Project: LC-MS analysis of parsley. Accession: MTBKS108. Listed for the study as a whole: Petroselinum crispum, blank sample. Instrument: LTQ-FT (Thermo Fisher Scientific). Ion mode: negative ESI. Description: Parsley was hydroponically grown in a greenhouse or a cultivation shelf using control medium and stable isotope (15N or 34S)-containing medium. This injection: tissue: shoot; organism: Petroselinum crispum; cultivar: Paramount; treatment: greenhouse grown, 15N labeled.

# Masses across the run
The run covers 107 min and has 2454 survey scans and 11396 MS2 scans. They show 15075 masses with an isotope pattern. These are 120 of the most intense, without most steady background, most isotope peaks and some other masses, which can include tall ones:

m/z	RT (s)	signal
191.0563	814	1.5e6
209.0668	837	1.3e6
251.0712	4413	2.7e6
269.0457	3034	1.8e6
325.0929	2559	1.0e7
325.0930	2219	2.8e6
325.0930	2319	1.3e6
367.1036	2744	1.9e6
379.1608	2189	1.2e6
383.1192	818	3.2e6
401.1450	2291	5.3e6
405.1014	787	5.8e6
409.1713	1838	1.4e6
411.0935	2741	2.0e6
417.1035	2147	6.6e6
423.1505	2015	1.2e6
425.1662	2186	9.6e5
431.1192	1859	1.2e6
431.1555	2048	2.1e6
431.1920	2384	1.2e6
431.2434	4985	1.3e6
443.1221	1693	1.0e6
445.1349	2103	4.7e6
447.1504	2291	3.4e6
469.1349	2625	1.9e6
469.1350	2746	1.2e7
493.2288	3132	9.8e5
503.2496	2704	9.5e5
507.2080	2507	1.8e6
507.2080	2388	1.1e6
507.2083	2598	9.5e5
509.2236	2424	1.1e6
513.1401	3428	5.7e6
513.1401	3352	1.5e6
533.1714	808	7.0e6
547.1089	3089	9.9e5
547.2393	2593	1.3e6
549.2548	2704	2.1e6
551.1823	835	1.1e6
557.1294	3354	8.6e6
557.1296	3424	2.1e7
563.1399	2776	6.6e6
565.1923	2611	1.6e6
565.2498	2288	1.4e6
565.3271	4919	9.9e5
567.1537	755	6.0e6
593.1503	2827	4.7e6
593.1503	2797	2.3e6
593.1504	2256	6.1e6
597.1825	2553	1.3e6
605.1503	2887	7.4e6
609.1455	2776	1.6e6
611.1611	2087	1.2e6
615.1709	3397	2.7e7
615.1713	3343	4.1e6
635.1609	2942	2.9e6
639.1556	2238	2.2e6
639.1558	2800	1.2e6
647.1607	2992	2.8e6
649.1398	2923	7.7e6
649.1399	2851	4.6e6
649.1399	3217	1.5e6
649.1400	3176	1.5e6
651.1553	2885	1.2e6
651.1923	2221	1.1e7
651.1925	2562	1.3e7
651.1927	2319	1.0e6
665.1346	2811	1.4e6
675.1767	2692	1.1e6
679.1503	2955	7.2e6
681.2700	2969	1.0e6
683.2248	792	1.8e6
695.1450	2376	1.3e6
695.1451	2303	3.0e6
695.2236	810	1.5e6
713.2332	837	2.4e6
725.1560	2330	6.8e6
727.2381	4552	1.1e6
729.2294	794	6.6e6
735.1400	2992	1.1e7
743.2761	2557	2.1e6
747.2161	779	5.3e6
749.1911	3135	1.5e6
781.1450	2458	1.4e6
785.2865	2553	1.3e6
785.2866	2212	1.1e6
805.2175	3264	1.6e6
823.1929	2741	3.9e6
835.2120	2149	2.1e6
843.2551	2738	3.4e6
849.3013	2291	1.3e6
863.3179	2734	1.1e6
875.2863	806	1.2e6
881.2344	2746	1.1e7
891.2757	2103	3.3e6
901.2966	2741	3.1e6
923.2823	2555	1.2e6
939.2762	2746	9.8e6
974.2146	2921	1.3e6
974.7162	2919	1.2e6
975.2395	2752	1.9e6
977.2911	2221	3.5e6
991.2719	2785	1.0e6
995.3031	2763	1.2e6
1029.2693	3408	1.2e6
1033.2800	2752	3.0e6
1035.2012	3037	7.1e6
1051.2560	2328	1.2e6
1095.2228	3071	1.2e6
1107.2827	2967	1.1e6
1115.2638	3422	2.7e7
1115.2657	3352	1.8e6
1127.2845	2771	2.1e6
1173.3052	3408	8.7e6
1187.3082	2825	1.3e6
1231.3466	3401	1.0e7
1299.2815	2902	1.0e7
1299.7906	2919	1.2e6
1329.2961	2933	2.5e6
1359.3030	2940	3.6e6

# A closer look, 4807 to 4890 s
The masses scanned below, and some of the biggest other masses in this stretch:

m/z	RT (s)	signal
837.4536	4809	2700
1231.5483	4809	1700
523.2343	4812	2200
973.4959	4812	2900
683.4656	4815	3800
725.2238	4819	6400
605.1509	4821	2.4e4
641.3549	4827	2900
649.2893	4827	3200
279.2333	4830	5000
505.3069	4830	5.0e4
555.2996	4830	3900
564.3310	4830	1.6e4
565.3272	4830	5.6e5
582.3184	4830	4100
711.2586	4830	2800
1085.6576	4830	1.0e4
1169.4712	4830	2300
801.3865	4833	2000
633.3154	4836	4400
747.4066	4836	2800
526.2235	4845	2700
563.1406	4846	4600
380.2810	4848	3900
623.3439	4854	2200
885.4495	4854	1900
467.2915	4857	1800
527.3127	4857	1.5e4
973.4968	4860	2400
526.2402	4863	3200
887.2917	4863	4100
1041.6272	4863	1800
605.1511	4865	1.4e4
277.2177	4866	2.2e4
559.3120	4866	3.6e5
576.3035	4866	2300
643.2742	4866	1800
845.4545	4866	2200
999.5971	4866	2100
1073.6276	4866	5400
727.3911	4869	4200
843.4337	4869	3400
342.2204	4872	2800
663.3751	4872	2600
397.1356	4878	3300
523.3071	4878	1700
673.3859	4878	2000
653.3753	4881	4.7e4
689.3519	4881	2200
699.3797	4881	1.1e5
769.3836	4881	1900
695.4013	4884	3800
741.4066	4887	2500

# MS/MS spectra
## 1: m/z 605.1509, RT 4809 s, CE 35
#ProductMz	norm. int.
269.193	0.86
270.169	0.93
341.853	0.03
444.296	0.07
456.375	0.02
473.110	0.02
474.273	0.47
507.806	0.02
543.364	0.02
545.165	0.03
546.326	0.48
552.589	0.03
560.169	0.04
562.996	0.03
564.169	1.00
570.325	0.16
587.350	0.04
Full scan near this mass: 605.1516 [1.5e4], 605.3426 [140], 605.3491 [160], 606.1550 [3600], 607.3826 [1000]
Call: Best ion formula, uncertain: C28H29O15-. A better scan would help confirm this. Much of the strong signal is not assigned to this ion.

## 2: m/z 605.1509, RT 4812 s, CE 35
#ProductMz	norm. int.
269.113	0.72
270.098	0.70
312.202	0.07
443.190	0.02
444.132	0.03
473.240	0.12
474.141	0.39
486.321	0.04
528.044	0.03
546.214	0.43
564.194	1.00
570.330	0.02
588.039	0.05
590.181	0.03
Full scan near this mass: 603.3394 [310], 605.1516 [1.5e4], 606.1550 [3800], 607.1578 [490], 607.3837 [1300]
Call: Best ion formula, uncertain: C28H29O15-. A better scan would help confirm this. Much of the strong signal is not assigned to this ion.

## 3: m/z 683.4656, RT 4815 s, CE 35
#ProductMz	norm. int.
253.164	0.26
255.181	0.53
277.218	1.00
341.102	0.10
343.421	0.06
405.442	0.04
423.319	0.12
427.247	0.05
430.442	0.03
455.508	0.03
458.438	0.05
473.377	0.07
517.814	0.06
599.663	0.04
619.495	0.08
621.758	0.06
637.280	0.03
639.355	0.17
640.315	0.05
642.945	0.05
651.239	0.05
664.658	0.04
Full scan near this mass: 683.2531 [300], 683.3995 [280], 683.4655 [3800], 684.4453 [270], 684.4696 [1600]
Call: Best ion formula, uncertain: C38H68O8P-.

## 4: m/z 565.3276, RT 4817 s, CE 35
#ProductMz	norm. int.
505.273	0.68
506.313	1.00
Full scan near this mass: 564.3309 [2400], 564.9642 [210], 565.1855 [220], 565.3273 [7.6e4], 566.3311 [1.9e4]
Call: Tentative formulas, best first: C33H45N2O6-, score 0.55. If right, neutral C33H46N2O6, [M-H]-.

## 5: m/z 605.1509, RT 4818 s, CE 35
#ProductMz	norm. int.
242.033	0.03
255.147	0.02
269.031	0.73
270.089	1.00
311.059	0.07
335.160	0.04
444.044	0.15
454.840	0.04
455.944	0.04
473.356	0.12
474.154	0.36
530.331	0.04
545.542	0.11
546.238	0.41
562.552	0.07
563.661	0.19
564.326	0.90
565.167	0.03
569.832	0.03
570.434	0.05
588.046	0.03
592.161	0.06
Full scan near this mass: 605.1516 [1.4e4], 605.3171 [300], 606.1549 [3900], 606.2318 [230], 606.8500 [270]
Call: Best ion formula, uncertain: C28H29O15-. Confidence 0.52.
Peaks: 269.031 C11H9O8-; 270.089 C16H14O4-•; 474.154 C24H26O10-•

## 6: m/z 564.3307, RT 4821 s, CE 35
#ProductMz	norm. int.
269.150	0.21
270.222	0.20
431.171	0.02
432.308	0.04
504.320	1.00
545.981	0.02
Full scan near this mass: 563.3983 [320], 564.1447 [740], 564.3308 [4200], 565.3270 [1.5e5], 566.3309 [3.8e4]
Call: Best ion formula, uncertain: C27H51NO9P-. A better scan would help confirm this.

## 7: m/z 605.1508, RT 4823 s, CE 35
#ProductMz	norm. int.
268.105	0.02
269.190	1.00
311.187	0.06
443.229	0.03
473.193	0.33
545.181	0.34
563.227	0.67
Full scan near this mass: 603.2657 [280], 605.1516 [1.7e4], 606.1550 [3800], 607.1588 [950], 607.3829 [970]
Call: Best ion formula, uncertain: C28H29O15-. A better scan would help confirm this. Much of the strong signal is not assigned to this ion.

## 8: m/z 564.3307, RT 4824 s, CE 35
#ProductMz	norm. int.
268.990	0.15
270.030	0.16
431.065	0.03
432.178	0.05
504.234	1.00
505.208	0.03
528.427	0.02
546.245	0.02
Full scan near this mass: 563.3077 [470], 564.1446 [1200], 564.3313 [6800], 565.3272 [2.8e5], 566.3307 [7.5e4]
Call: Best ion formula, uncertain: C27H51NO9P-. Much of the strong signal is not assigned to this ion.

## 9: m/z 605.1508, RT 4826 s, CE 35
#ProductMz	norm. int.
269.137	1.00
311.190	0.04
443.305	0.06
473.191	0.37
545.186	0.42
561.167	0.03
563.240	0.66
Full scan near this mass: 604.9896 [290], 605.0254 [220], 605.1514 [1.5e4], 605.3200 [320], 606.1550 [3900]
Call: Best ion formula, uncertain: C28H29O15-. A better scan would help confirm this. Much of the strong signal is not assigned to this ion.

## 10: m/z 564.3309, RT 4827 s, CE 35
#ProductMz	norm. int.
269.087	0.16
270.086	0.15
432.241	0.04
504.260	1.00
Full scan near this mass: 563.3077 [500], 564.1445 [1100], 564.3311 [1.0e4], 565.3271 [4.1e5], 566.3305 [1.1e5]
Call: Best ion formula, uncertain: C27H51NO9P-. A better scan would help confirm this. Much of the strong signal is not assigned to this ion.

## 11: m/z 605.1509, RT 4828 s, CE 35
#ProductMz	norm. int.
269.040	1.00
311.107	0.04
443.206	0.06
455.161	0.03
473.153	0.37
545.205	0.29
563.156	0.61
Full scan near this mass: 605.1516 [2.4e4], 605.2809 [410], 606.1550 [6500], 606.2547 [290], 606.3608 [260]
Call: Best ion formula, uncertain: C28H29O15-. Much of the strong signal is not assigned to this ion.

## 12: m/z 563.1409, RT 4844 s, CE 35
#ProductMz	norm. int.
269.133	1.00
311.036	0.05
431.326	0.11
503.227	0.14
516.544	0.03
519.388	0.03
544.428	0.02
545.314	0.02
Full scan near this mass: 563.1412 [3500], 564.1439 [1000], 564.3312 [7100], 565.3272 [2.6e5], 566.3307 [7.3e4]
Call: Best ion formula, uncertain: C26H27O14-. Confidence 0.71.
Peaks: 269.133 C21H17-
Ranked candidates for C26H28O14 [M-H]-: Schaftoside, O=c1cc(-c2ccc(O)cc2)oc2c(C3OCC(O)C(O)C3O)c(O)c(C3OC(CO)C(O)C(O)C3O)c(O)c12: 11%; Apiin, O=c1cc(-c2ccc(O)cc2)oc2cc(OC3OC(CO)C(O)C(O)C3OC3OCC(O)(CO)C3O)cc(O)c12: 5%; something else: 84%

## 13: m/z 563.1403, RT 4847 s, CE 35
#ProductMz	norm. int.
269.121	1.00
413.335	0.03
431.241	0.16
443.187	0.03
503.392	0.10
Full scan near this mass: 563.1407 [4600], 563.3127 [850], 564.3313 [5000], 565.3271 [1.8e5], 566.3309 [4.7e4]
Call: Best ion formula, uncertain: C26H27O14-. A better scan would help confirm this. Much of the strong signal is not assigned to this ion.

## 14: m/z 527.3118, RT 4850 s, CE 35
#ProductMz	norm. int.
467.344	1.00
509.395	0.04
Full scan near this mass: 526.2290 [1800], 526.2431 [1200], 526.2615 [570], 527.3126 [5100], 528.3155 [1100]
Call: Tentative formulas, best first: C22H47N4O8S-, score 0.39.

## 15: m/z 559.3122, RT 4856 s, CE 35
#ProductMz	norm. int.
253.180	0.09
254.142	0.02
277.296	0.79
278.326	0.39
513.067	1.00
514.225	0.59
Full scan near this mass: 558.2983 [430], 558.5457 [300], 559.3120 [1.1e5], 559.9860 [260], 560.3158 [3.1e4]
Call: Best ion formula, uncertain: C28H47O11-. Much of the strong signal is not assigned to this ion.

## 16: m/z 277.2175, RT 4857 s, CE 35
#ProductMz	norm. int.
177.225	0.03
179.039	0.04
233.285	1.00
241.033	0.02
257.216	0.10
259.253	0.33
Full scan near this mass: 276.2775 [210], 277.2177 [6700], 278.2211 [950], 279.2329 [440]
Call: Best ion formula, uncertain: C18H29O2-. Much of the strong signal is not assigned to this ion.

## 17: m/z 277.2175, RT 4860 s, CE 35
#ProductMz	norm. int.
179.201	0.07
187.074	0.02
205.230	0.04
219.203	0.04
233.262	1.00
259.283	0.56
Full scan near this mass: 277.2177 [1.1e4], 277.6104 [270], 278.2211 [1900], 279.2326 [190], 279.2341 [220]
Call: Best ion formula, uncertain: C18H29O2-. A better scan would help confirm this. Much of the strong signal is not assigned to this ion.

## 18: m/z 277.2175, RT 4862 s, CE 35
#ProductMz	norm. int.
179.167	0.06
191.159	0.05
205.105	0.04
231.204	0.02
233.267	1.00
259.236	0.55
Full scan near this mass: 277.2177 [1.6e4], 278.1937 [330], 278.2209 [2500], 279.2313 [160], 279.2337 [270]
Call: Best ion formula, uncertain: C18H29O2-. A better scan would help confirm this. Much of the strong signal is not assigned to this ion.

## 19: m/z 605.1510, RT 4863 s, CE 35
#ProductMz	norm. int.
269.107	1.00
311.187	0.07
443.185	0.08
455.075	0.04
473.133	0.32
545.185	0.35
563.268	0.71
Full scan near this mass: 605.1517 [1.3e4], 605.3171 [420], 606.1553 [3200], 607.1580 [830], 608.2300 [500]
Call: Best ion formula, uncertain: C28H29O15-. A better scan would help confirm this. Much of the strong signal is not assigned to this ion.

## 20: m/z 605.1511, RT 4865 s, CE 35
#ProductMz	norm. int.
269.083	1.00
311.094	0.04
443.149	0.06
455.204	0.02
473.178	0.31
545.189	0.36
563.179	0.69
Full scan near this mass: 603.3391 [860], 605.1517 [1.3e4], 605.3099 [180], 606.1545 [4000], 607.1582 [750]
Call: Best ion formula, uncertain: C28H29O15-. A better scan would help confirm this.

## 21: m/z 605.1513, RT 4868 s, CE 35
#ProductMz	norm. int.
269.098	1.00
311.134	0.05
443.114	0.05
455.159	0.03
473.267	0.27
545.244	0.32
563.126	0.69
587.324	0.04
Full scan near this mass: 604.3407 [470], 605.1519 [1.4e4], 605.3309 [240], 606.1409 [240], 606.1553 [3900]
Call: Best ion formula, uncertain: C28H29O15-. A better scan would help confirm this. Much of the strong signal is not assigned to this ion.

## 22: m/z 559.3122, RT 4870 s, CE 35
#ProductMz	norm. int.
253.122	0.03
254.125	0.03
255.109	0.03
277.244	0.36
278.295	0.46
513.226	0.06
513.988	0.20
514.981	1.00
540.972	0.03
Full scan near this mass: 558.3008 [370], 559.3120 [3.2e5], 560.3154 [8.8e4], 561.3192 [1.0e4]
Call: Best ion formula, uncertain: C28H47O11-. A better scan would help confirm this. Much of the strong signal is not assigned to this ion.

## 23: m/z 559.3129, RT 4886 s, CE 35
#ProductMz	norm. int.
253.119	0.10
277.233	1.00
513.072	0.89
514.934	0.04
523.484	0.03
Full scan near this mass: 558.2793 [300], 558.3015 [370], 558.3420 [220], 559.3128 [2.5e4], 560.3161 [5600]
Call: Best ion formula, uncertain: C28H47O11-. A better scan would help confirm this. Much of the strong signal is not assigned to this ion.

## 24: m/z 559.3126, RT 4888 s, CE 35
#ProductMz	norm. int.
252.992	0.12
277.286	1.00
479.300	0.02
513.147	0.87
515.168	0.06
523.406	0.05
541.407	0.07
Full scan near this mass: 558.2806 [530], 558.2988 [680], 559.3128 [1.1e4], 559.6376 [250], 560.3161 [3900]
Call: Best ion formula, uncertain: C28H47O11-. A better scan would help confirm this. Much of the strong signal is not assigned to this ion.

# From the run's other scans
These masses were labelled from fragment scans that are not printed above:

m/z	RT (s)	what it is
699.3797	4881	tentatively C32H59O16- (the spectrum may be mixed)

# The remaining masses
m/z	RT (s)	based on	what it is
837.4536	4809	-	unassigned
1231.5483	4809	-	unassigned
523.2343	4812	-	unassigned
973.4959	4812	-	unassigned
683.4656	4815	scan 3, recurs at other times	tentatively C38H68O8P- (perhaps background, or a peak's tail)
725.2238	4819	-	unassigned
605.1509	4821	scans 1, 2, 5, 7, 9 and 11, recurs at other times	tentatively C28H29O15- (the spectrum may be mixed) (perhaps background, or a peak's tail)
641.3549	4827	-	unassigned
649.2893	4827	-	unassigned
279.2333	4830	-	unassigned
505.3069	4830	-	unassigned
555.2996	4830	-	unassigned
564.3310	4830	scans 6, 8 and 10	tentatively C27H51NO9P-
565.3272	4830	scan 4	unassigned
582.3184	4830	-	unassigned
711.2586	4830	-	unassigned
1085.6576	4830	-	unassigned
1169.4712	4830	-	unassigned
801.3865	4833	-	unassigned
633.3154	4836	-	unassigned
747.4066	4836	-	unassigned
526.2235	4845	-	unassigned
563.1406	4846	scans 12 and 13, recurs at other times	tentatively C26H27O14- (perhaps background, or a peak's tail)
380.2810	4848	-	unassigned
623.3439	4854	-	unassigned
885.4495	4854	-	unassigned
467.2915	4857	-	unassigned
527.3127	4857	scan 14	unassigned
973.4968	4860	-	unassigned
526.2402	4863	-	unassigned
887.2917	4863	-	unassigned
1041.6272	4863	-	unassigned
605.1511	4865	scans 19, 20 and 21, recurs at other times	tentatively C28H29O15- (the spectrum may be mixed) (perhaps background, or a peak's tail)
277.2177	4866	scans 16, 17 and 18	tentatively C18H29O2- (the spectrum may be mixed)
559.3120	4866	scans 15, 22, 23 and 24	tentatively C28H47O11- (the spectrum may be mixed)
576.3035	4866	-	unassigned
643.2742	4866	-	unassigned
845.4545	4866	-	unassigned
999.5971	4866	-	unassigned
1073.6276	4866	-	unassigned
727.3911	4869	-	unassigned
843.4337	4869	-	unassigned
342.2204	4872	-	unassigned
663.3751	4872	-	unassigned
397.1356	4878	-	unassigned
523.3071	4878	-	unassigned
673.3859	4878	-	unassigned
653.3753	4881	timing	probably [M-H]- of the molecule that gives 699.3797 (tentatively C31H58O14)
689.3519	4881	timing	probably [M+Cl]- of the molecule that gives 699.3797 (tentatively C31H58O14)
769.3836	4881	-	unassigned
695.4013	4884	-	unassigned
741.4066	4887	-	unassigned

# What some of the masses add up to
- At 4881 s, 3 masses probably come from one molecule, C31H58O14: 699.3797 [M+HCOO]-, 653.3753 [M-H]- and 689.3519 [M+Cl]-.